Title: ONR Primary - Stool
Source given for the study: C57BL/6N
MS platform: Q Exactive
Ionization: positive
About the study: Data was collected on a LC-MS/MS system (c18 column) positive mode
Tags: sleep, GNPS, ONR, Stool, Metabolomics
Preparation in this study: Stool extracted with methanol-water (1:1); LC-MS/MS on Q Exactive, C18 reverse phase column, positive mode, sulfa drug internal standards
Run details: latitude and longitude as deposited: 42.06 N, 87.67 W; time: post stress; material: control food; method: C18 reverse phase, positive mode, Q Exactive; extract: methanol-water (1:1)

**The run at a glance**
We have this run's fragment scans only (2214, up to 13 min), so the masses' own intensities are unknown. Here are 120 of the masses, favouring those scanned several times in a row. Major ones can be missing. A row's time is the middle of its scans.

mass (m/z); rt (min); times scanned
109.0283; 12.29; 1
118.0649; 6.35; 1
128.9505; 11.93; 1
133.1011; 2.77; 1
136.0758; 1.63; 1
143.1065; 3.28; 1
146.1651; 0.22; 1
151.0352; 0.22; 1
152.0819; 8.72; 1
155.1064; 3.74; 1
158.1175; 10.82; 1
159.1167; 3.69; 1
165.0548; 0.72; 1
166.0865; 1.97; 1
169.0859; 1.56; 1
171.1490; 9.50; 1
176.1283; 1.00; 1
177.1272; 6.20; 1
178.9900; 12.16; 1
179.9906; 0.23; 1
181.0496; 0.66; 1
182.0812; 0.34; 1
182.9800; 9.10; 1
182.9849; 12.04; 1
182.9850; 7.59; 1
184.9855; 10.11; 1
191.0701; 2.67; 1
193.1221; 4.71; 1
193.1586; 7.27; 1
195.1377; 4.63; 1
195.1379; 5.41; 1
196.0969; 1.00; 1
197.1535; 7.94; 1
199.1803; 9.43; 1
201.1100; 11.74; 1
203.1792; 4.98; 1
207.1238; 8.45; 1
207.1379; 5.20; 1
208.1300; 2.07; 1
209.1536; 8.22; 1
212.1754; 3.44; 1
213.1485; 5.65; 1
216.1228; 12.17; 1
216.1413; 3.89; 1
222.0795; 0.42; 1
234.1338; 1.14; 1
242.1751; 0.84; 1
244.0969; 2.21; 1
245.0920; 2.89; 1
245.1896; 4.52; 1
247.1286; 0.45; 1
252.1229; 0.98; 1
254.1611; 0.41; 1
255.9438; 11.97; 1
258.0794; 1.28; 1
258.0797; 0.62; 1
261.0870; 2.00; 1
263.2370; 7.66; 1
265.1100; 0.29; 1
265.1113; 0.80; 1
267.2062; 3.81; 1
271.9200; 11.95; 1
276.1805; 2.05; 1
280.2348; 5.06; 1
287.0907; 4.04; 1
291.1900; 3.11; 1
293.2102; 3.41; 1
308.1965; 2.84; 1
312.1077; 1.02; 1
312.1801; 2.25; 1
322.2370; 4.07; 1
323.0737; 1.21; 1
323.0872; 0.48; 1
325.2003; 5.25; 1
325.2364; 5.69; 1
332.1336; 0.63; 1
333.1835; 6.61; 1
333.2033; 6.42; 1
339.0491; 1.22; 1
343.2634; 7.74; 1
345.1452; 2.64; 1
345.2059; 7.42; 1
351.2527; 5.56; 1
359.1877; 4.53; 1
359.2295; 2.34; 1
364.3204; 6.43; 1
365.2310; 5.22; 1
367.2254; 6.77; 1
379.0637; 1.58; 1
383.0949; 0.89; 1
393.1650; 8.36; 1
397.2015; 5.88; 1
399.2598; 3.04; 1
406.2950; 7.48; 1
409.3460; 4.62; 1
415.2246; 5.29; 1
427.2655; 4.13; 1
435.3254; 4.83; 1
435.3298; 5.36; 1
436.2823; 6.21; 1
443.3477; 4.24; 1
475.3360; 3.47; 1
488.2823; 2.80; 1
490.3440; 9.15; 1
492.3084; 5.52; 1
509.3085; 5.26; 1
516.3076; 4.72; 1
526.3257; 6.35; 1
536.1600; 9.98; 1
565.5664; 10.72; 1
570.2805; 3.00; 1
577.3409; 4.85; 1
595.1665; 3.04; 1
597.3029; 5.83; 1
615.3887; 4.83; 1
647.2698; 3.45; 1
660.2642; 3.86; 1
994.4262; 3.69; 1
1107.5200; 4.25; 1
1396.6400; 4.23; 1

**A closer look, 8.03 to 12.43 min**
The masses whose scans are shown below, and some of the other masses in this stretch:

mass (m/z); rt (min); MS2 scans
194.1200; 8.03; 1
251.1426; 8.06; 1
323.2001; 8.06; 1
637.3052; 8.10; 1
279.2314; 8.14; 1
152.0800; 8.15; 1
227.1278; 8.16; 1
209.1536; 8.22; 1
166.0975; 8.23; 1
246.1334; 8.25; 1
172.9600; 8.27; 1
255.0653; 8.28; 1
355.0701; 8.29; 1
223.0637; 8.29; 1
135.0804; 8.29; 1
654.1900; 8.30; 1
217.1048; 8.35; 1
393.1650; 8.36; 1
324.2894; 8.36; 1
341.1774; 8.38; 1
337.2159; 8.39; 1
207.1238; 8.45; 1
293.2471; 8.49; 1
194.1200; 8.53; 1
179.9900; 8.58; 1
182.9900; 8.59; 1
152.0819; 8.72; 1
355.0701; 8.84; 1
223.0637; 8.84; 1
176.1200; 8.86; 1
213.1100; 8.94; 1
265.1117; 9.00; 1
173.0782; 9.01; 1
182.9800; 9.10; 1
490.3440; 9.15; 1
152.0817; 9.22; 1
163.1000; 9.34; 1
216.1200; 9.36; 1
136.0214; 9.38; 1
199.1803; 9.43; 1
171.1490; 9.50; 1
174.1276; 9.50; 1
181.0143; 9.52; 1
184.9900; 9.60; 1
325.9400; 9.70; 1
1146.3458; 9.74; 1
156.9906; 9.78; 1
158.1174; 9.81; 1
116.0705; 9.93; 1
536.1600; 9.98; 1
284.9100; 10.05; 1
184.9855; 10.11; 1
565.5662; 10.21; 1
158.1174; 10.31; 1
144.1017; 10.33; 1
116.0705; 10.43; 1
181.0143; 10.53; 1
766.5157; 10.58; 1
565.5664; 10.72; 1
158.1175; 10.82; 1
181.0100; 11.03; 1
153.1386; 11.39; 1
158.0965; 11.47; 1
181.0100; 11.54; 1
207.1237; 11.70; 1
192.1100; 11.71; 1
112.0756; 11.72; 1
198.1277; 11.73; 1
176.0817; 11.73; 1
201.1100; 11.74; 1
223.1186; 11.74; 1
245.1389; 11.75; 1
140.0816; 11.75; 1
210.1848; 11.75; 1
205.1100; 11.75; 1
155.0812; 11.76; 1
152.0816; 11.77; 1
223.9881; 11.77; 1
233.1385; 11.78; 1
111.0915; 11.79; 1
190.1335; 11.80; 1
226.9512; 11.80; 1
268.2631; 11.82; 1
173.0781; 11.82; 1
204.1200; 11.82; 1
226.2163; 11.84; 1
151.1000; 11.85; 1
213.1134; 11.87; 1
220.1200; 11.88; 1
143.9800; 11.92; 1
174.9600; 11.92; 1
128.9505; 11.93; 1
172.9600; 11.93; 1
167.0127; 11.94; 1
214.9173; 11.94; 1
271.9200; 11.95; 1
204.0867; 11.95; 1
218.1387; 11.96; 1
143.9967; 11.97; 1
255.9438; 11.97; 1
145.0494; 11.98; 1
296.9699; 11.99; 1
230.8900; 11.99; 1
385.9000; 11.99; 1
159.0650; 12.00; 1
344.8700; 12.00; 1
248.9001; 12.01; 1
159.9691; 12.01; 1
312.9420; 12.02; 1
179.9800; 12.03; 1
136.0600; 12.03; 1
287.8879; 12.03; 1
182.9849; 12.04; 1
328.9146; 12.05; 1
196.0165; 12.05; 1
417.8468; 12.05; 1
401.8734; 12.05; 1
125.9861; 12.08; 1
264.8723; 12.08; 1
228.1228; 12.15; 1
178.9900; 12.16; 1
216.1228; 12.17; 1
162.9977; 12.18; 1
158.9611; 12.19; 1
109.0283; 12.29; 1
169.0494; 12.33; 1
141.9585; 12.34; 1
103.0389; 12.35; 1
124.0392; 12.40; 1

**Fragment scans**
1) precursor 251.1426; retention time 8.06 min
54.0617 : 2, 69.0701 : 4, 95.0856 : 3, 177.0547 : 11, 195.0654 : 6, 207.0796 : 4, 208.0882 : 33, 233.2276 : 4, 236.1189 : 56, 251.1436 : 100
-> Ion formula probably C18H19O+. (p = 0.72).
Assigned peaks:
  251.1436: C18H19O+ (precursor)
  236.1189: C17H16O+•
  208.0882: C15H12O+•
  207.0796: C15H11O+ loss of C3H8
  95.0856: C7H11+ loss of C11H8O
  69.0701: C5H9+ loss of C13H10O

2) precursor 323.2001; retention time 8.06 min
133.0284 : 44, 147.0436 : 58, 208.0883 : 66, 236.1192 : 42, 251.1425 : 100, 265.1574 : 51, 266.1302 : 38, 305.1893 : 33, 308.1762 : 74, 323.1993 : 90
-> The ion is C22H27O2+. (p = 0.95).
Ranked candidates for C22H26O2 [M+H]+:
  C=C1C(=O)C2=C(OC(C)(C)C2C)c2ccc3c(c21)CCCC3(C)C (0.07)
  1,2,3,4-tetraethyl-4a,9a-dihydroanthracene-9,10-dione, CCC1=C(CC)C2C(=O)c3ccccc3C(=O)C2C(CC)=C1CC (0.07)
  CCC1(C)C2(C)C(C)=C(C)C1(C)C1C(=O)c3ccccc3C(=O)C12 (0.05)
  other (0.81)
Assigned peaks:
  323.1993: C22H27O2+ (precursor)
  308.1762: C21H24O2+•
  305.1893: C22H25O+ loss of H2O
  266.1302: C18H18O2+•
  265.1574: C19H21O+ loss of C3H6O
  251.1425: C18H19O+ loss of C4H8O
  236.1192: C17H16O+•
  208.0883: C15H12O+•
  147.0436: C9H7O2+ loss of C13H20
  133.0284: C8H5O2+ loss of C14H22

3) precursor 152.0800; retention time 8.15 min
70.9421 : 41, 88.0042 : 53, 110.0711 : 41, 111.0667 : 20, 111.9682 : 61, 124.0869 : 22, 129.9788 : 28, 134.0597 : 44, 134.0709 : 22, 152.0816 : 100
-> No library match. No formula scored well. Low-mass fragments fit 134.0709 C7H8N3+, 124.0869 C6H10N3+, 110.0711 C5H8N3+. Possible markers: 110.0711 (histidine immonium).

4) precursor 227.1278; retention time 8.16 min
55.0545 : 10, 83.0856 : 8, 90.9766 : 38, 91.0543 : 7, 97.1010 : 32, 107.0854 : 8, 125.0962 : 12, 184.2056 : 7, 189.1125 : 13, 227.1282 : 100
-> The ion is C12H19O4+. (p = 0.99).
Assigned peaks:
  227.1282: C12H19O4+ (precursor)
  189.1125: C9H17O4+ loss of C3H2
  125.0962: C8H13O+ loss of C4H6O3
  107.0854: C8H11+ loss of C4H8O4
  97.1010: C7H13+ loss of C5H6O4
  91.0543: C7H7+ loss of C5H12O4
  83.0856: C6H11+ loss of C6H8O4
  55.0545: C4H7+ loss of C8H12O4

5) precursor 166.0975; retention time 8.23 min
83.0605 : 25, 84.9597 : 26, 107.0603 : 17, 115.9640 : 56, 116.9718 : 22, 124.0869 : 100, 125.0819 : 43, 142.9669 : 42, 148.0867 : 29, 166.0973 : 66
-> Ion formula probably C8H12N3O+.

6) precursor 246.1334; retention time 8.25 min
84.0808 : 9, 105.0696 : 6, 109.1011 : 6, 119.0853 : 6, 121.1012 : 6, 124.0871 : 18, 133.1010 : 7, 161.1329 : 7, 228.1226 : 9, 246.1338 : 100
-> Ion formula probably C11H20NO5+. This spectrum alone may not be enough to confirm it. (p = 0.73).
Assigned peaks:
  246.1338: C11H20NO5+ (precursor)
  228.1226: C11H18NO4+ loss of H2O
  133.1010: C10H13+
  121.1012: C9H13+ loss of C2H7NO5
  119.0853: C9H11+
  109.1011: C8H13+ loss of C3H7NO5
  105.0696: C8H9+
  84.0808: C5H10N+ loss of C6H10O5

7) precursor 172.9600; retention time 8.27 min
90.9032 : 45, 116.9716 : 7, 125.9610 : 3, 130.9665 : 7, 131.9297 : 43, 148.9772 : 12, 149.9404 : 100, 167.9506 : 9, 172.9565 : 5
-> Reads as inorganic or metal-containing ion. (p = 0.80)

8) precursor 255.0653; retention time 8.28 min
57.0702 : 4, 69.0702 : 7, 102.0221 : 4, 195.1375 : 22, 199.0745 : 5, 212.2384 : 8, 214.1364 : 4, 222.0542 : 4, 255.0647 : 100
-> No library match. No formula scored well. Low-mass fragments fit 69.0702 C5H9+, 57.0702 C4H9+.

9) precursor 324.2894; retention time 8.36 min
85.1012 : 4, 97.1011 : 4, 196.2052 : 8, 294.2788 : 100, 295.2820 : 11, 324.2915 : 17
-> The ion is C20H38NO2+. (p = 0.98).
Assigned peaks:
  324.2915: C20H38NO2+ (precursor)
  294.2788: C19H36NO+ loss of CH2O
  196.2052: C13H26N+ loss of C7H12O2

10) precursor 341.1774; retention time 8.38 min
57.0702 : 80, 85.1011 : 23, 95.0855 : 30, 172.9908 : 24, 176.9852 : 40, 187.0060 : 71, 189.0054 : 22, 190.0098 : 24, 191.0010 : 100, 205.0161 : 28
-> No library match. No formula scored well. Low-mass fragments fit 95.0855 C7H11+, 85.1011 C6H13+, 57.0702 C4H9+.

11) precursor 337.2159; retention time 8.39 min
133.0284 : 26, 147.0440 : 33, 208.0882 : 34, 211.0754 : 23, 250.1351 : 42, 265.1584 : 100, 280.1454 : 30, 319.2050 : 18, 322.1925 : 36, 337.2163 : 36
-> The ion is C23H29O2+. (p = 0.94).
Assigned peaks:
  337.2163: C23H29O2+ (precursor)
  322.1925: C22H26O2+•
  319.2050: C23H27O+ loss of H2O
  280.1454: C19H20O2+•
  265.1584: C19H21O+ loss of C4H8O
  250.1351: C18H18O+•
  211.0754: C14H11O2+ loss of C9H18
  208.0882: C15H12O+•
  147.0440: C9H7O2+ loss of C14H22
  133.0284: C8H5O2+

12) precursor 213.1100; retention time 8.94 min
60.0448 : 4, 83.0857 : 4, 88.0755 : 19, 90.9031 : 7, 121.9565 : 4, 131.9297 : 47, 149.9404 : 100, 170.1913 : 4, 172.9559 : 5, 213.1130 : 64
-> Reads as inorganic or metal-containing ion. (p = 0.80)

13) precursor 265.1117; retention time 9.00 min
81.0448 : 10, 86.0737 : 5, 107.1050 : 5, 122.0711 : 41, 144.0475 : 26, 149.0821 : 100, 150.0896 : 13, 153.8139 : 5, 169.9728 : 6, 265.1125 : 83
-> [M]+ of C12H17N4OS, probably Thiamine, Cc1ncc(C[n+]2csc(CCO)c2C)c(N)n1. (p = 0.79). Class: Diazines.
Ranked candidates:
  Thiamine, Cc1ncc(C[n+]2csc(CCO)c2C)c(N)n1 as [M]+ (0.79)
  Cc1nc(N)cc(C[n+]2csc(CCO)c2C)n1 as [M]+ (0.07)
  CC1=C(CCO)SC2Nc3nc(C)ncc3CN12 as [M+H]+ (0.04)
  other (0.10)
Assigned peaks:
  265.1125: C12H17N4OS+ (precursor)
  150.0896: C7H10N4+•
  149.0821: C7H9N4+ loss of C5H8OS
  144.0475: C6H10NOS+ loss of C6H7N3
  122.0711: C6H8N3+ from *Cc1cnc(C)nc1N
  81.0448: C4H5N2+ loss of C8H12N2OS

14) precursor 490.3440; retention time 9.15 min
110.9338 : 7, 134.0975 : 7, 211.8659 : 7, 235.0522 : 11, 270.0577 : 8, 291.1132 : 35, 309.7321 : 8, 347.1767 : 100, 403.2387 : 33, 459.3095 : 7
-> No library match. Tentative formulas, best first: C29H49NO3P+, score 0.14.

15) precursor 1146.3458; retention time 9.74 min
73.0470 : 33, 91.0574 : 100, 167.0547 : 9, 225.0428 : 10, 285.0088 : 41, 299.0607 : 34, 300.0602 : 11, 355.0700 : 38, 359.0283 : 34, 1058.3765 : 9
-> Reads as siloxane background ion. (p = 0.95)

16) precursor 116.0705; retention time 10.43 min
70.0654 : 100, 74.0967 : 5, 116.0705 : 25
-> C5H10NO2+; most likely C5H9NO2 as [M+H]+. No structure assigned. (p = 0.90). Class: Carboxylic acids and derivatives.
Ranked candidates for C5H9NO2 [M+H]+:
  Proline, O=C(O)C1CCCN1 (0.35)
  2-amino-3-methylbut-3-enoic acid, C=C(C)C(N)C(=O)O (0.05)
  Allylglycine, C=CCC(N)C(=O)O (0.04)
  other (0.56)
Assigned peaks:
  116.0705: C5H10NO2+ (precursor)
  70.0654: C4H8N+ loss of CH2O2

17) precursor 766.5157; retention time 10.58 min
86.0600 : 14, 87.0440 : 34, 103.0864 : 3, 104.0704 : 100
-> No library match. No formula scored well. Low-mass fragments fit 104.0704 C4H10NO2+, 87.0440 C4H7O2+, 86.0600 C4H8NO+.

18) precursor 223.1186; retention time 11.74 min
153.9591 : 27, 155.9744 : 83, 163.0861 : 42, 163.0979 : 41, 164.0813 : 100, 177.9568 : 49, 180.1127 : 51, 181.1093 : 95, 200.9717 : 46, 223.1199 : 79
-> Ion formula probably C10H15N4O2+. (p = 0.64).
Assigned peaks:
  223.1199: C10H15N4O2+ (precursor)
  180.1127: C9H14N3O+ loss of HNCO
  164.0813: C8H10N3O+ loss of C2H5NO
  163.0979: C8H11N4+ loss of C2H4O2
  163.0861: C9H11N2O+ loss of CH4N2O

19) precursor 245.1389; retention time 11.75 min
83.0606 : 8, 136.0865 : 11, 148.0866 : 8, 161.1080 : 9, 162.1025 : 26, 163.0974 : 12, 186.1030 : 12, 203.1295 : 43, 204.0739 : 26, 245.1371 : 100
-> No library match. No formula scored well. Mass differences fit C2H2O to 203.1295. Low-mass fragments fit 162.1025 C9H12N3+, 161.1080 C10H13N2+, 148.0866 C8H10N3+, 136.0865 C7H10N3+, 83.0606 C4H7N2+.

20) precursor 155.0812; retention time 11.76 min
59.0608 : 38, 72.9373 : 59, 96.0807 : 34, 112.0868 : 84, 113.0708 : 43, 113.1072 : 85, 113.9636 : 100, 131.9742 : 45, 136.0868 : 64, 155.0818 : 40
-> C7H11N2O2+; most likely C7H10N2O2 as [M+H]+. No structure assigned.

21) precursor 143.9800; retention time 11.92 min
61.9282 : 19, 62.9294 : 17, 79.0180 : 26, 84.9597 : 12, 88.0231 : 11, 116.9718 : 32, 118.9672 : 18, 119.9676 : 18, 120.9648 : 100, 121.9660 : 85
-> Reads as inorganic or metal-containing ion. (p = 0.80)

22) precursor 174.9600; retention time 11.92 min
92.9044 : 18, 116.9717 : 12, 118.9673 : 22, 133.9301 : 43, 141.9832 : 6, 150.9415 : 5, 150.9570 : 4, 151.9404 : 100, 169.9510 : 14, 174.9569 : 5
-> Reads as inorganic or metal-containing ion. (p = 0.80)

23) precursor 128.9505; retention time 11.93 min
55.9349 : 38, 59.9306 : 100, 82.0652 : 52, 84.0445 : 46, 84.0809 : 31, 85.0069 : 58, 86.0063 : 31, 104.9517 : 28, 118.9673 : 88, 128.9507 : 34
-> Reads as inorganic or metal-containing ion. A better scan would help confirm this. (p = 0.78)

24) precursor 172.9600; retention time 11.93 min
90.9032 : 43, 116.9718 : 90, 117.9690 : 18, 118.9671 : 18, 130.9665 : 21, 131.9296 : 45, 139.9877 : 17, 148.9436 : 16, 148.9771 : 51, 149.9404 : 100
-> Reads as inorganic or metal-containing ion. (p = 0.80)

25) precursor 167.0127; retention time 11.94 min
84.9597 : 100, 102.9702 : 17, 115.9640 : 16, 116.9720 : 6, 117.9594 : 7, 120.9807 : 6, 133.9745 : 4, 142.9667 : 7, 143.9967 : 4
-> Reads as inorganic or metal-containing ion. (p = 0.80)

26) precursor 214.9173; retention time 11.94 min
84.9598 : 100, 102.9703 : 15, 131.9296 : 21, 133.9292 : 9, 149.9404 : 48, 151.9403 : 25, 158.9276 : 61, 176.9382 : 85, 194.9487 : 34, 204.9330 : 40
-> Reads as inorganic or metal-containing ion. (p = 0.80)

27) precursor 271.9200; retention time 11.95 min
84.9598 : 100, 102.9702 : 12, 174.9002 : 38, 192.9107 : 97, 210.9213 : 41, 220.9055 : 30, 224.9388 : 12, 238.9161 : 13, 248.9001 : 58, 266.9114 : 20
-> Reads as inorganic or metal-containing ion. (p = 0.80)

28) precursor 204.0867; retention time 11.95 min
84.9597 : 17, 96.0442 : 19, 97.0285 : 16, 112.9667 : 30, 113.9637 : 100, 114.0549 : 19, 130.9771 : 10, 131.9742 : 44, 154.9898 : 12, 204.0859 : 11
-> Ion formula probably C8H14NO5+. Another ion of the same compound would help confirm this. Some main peaks are unassigned, so the spectrum may be mixed.

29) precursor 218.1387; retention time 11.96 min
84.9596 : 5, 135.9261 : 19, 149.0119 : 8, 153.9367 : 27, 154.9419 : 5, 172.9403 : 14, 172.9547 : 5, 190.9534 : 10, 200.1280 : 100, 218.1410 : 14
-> Ion formula probably C10H20NO4+. (p = 0.82).
Assigned peaks:
  218.1410: C10H20NO4+ (precursor)
  200.1280: C10H18NO3+ loss of H2O

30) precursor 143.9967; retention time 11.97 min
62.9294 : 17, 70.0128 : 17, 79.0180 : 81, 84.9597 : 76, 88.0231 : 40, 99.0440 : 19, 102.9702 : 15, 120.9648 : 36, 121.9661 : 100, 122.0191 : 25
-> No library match. No formula scored well. Low-mass fragments fit 79.0180 C5H3O+.

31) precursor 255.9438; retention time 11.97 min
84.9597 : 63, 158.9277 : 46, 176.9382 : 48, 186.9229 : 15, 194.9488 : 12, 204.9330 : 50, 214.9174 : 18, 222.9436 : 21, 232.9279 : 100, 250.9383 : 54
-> Reads as inorganic or metal-containing ion. (p = 0.80)

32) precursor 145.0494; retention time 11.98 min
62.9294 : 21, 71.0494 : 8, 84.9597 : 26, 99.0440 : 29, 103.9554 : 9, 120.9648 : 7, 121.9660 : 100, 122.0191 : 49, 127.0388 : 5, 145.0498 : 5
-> The ion is C6H9O4+. Some main peaks are unassigned, so the spectrum may be mixed.

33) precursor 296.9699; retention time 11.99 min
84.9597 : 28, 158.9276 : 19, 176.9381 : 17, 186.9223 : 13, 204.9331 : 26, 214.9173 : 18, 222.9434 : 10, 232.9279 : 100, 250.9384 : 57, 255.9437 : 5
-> Reads as inorganic or metal-containing ion. (p = 0.80)

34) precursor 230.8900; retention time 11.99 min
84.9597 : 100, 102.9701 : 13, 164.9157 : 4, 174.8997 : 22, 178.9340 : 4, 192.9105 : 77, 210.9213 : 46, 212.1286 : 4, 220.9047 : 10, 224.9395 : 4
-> Reads as inorganic or metal-containing ion. (p = 0.80)

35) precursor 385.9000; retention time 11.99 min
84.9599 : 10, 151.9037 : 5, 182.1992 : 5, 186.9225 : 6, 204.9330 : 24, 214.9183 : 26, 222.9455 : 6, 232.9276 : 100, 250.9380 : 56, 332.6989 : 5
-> Reads as inorganic or metal-containing ion. (p = 0.80)

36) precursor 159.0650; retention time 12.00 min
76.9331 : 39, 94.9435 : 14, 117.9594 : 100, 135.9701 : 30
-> Reads as inorganic or metal-containing ion. (p = 0.80)

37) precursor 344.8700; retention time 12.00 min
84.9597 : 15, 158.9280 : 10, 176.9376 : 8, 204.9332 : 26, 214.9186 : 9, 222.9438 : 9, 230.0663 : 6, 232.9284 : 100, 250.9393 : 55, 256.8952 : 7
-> Reads as inorganic or metal-containing ion. (p = 0.80)

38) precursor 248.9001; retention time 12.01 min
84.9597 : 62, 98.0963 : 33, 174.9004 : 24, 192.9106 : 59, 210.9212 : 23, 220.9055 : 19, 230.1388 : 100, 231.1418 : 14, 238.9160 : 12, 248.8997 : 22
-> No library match. No formula scored well. Mass differences fit CO to 220.9055, C2H2O3 to 174.9004.

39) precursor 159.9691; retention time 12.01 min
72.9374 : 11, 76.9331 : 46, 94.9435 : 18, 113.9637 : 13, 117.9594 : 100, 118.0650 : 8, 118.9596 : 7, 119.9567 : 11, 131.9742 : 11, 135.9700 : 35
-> Reads as inorganic or metal-containing ion. (p = 0.80)

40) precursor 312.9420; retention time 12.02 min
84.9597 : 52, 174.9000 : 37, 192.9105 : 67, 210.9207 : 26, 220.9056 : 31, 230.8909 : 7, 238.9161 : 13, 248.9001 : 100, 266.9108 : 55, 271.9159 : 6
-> Reads as inorganic or metal-containing ion. (p = 0.80)

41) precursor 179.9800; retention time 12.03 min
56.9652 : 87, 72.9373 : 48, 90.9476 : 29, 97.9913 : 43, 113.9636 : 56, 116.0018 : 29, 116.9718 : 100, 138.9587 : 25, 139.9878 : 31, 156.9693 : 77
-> Reads as inorganic or metal-containing ion. (p = 0.80)

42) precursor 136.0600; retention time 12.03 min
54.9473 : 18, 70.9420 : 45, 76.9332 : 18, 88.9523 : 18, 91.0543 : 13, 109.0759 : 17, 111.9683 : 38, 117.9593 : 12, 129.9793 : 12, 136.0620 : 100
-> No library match. No formula scored well.

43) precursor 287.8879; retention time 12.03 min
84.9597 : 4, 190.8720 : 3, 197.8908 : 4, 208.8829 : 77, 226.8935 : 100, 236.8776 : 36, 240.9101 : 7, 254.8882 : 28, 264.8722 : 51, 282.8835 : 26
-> Reads as inorganic or metal-containing ion. (p = 0.80)

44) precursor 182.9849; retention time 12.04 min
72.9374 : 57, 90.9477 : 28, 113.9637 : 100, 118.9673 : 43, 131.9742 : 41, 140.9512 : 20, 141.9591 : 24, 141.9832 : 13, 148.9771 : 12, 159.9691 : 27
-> Reads as inorganic or metal-containing ion. (p = 0.80)

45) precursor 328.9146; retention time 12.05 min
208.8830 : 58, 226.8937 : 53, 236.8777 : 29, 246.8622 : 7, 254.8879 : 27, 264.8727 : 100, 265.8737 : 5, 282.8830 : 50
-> Reads as inorganic or metal-containing ion. (p = 0.80)

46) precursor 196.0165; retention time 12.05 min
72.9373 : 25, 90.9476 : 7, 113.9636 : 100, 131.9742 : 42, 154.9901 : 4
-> Reads as inorganic or metal-containing ion. (p = 0.80)

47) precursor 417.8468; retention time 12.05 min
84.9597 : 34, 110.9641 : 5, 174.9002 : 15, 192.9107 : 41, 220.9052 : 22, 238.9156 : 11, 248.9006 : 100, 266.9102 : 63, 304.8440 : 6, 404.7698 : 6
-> Reads as inorganic or metal-containing ion. (p = 0.80)

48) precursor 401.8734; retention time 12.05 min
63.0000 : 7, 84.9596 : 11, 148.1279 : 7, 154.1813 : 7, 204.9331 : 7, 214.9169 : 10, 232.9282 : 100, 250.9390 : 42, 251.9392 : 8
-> Reads as inorganic or metal-containing ion. (p = 0.80)

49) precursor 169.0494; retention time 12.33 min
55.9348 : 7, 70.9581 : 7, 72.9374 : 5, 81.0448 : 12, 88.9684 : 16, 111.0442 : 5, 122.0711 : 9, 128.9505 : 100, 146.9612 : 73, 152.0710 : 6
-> Ion formula probably C8H9O4+. Some main peaks are unassigned, so the spectrum may be mixed.

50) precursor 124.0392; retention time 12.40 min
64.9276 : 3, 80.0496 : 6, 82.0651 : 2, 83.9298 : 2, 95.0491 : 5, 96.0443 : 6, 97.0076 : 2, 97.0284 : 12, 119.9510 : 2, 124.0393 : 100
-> The ion is C6H6NO2+. (p = 1.00).
Assigned peaks:
  124.0393: C6H6NO2+ (precursor)
  97.0284: C5H5O2+ loss of HCN
  96.0443: C5H6NO+ loss of CO
  80.0496: C5H6N+ loss of CO2

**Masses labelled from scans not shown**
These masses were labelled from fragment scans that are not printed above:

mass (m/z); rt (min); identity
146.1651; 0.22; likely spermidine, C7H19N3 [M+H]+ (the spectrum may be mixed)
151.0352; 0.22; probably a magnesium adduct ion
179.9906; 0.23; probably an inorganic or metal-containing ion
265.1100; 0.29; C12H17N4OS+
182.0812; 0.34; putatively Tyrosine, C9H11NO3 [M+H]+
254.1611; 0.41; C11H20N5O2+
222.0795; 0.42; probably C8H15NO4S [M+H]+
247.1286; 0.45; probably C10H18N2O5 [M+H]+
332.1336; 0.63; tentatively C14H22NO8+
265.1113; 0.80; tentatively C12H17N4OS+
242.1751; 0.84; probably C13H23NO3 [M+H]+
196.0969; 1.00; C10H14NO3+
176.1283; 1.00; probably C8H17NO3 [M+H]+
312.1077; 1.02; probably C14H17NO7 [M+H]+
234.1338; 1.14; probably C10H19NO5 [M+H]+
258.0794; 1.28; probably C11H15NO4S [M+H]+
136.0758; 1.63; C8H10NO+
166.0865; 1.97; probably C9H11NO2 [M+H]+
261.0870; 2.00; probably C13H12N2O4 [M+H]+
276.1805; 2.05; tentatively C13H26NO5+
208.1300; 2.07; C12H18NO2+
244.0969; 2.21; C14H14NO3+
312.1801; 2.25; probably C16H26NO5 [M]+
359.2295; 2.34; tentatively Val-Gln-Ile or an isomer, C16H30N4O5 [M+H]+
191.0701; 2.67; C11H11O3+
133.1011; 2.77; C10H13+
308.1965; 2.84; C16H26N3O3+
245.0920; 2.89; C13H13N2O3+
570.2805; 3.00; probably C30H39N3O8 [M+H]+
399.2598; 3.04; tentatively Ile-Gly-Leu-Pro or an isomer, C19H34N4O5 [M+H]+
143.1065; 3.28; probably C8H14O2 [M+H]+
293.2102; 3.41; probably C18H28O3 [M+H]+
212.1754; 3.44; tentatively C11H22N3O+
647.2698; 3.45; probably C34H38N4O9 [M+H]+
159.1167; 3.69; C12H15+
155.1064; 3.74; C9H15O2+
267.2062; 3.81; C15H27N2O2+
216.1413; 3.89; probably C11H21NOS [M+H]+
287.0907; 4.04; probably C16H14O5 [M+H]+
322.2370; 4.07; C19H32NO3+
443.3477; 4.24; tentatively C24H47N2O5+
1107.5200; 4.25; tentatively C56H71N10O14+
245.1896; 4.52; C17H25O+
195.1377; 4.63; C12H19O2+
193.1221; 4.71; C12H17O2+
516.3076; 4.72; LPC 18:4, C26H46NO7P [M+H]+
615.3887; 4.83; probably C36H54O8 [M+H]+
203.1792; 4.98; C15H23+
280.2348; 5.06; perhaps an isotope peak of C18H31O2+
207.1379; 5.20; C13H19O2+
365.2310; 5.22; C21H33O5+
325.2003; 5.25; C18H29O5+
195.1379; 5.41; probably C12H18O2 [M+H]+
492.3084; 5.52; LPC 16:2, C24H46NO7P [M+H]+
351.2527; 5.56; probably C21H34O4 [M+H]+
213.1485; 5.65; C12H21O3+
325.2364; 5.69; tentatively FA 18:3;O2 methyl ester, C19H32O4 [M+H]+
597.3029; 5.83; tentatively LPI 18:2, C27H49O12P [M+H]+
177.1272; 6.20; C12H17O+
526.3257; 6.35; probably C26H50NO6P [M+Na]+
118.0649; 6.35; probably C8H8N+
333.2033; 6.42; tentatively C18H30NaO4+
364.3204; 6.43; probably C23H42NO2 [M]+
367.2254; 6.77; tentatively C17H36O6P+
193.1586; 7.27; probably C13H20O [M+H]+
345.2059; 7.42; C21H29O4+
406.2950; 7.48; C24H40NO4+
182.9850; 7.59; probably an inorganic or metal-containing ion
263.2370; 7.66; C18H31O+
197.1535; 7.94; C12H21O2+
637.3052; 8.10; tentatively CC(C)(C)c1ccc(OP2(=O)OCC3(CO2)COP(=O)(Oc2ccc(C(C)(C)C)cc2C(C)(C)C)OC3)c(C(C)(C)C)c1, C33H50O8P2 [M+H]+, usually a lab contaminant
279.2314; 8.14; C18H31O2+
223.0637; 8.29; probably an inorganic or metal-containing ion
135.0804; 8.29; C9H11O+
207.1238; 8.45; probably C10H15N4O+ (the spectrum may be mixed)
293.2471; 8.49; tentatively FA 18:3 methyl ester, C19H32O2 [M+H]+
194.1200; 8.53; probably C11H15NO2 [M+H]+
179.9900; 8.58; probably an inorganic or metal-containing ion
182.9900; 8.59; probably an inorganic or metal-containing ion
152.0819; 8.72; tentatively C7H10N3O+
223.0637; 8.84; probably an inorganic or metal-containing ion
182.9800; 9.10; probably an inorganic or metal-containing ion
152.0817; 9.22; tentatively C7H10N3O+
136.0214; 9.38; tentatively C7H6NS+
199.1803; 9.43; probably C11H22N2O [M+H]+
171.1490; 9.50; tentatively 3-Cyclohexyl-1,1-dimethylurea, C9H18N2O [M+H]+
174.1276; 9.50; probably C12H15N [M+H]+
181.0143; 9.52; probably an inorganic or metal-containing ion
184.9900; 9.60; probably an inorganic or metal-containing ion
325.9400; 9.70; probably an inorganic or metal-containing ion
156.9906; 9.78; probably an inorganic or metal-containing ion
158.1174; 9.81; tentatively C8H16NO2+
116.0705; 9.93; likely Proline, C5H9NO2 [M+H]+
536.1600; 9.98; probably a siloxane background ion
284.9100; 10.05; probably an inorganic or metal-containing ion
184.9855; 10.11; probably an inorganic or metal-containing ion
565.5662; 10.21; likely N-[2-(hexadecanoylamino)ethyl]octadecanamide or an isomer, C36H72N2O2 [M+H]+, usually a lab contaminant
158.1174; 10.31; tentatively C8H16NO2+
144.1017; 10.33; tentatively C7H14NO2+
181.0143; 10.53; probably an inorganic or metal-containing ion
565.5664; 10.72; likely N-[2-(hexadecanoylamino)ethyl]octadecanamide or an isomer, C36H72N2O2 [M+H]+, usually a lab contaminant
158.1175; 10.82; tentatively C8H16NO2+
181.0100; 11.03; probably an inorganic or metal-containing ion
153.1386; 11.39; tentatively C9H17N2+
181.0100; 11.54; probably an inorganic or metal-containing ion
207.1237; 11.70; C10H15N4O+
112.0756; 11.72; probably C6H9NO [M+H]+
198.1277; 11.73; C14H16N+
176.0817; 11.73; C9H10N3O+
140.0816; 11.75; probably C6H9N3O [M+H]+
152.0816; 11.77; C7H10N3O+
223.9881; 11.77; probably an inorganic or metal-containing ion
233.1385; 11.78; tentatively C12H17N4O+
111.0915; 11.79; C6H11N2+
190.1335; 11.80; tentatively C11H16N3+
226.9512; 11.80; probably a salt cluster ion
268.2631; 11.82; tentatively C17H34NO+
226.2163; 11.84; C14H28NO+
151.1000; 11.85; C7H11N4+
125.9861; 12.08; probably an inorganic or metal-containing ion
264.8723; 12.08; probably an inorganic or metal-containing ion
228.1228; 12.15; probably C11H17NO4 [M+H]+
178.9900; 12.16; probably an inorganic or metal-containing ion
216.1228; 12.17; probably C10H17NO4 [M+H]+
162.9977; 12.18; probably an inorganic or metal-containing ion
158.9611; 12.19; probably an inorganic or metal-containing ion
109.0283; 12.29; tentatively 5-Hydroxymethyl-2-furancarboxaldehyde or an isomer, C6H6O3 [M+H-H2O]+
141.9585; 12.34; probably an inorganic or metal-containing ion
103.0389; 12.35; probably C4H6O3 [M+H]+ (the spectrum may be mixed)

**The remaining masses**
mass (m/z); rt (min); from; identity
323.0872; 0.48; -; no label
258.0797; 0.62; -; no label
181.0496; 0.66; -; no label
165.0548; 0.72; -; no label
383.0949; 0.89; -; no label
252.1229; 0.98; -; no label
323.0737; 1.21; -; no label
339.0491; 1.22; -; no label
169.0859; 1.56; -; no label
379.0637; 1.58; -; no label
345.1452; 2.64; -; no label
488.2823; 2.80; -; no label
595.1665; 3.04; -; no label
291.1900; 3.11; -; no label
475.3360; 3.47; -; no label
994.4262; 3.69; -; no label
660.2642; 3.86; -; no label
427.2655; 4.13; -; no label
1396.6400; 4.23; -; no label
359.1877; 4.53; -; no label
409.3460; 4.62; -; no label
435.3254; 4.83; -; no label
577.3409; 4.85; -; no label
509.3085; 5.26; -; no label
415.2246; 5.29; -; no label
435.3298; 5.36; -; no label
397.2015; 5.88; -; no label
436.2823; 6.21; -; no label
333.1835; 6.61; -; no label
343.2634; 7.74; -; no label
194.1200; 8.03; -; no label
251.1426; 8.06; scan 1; tentatively C18H19O+
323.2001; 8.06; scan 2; C22H27O2+
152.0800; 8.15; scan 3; no label
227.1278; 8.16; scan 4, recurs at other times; C12H19O4+ (perhaps background, or a peak's tail)
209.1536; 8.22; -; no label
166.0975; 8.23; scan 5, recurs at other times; tentatively C8H12N3O+ (perhaps background, or a peak's tail)
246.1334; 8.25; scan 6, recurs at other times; tentatively C11H20NO5+ (perhaps background, or a peak's tail)
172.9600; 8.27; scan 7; probably an inorganic or metal-containing ion
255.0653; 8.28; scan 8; no label
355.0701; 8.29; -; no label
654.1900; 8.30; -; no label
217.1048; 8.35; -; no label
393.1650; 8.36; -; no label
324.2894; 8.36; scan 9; C20H38NO2+
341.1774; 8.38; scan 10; no label
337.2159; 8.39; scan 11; C23H29O2+
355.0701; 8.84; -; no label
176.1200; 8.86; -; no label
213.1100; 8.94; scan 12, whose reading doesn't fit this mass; no label
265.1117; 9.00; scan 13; likely Thiamine, C12H17N4OS [M]+
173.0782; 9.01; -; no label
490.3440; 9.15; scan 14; no label
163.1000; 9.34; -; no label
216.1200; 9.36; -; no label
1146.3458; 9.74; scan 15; probably a siloxane background ion
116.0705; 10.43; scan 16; probably C5H9NO2 [M+H]+
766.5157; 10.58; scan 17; no label
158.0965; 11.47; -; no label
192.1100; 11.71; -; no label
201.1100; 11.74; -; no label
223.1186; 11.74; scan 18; tentatively C10H15N4O2+
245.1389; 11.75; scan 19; no label
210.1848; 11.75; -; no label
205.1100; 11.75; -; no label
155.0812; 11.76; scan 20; probably C7H10N2O2 [M+H]+
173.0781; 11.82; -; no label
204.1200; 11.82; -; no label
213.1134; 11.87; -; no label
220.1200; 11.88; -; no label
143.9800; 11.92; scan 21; probably an inorganic or metal-containing ion
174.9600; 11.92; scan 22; probably an inorganic or metal-containing ion
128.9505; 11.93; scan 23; probably an inorganic or metal-containing ion
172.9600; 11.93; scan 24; probably an inorganic or metal-containing ion
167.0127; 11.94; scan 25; probably an inorganic or metal-containing ion
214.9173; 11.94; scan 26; probably an inorganic or metal-containing ion
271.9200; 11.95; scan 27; probably an inorganic or metal-containing ion
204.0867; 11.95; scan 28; tentatively C8H14NO5+ (the spectrum may be mixed)
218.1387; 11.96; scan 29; tentatively C10H20NO4+
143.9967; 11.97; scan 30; no label
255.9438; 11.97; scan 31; probably an inorganic or metal-containing ion
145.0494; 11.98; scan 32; probably C6H9O4+ (the spectrum may be mixed)
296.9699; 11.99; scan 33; probably an inorganic or metal-containing ion
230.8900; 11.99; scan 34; probably an inorganic or metal-containing ion
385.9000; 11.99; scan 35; probably an inorganic or metal-containing ion
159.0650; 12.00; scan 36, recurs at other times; probably an inorganic or metal-containing ion (perhaps background, or a peak's tail)
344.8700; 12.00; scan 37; probably an inorganic or metal-containing ion
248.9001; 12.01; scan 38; no label
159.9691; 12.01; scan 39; probably an inorganic or metal-containing ion
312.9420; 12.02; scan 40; probably an inorganic or metal-containing ion
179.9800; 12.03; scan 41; probably an inorganic or metal-containing ion
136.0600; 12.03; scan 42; no label
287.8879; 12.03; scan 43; probably an inorganic or metal-containing ion
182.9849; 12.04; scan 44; probably an inorganic or metal-containing ion
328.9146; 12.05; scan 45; probably an inorganic or metal-containing ion
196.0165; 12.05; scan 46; probably an inorganic or metal-containing ion
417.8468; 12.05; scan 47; probably an inorganic or metal-containing ion
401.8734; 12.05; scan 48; probably an inorganic or metal-containing ion
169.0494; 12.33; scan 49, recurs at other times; tentatively C8H9O4+ (the spectrum may be mixed) (perhaps background, or a peak's tail)
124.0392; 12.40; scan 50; C6H6NO2+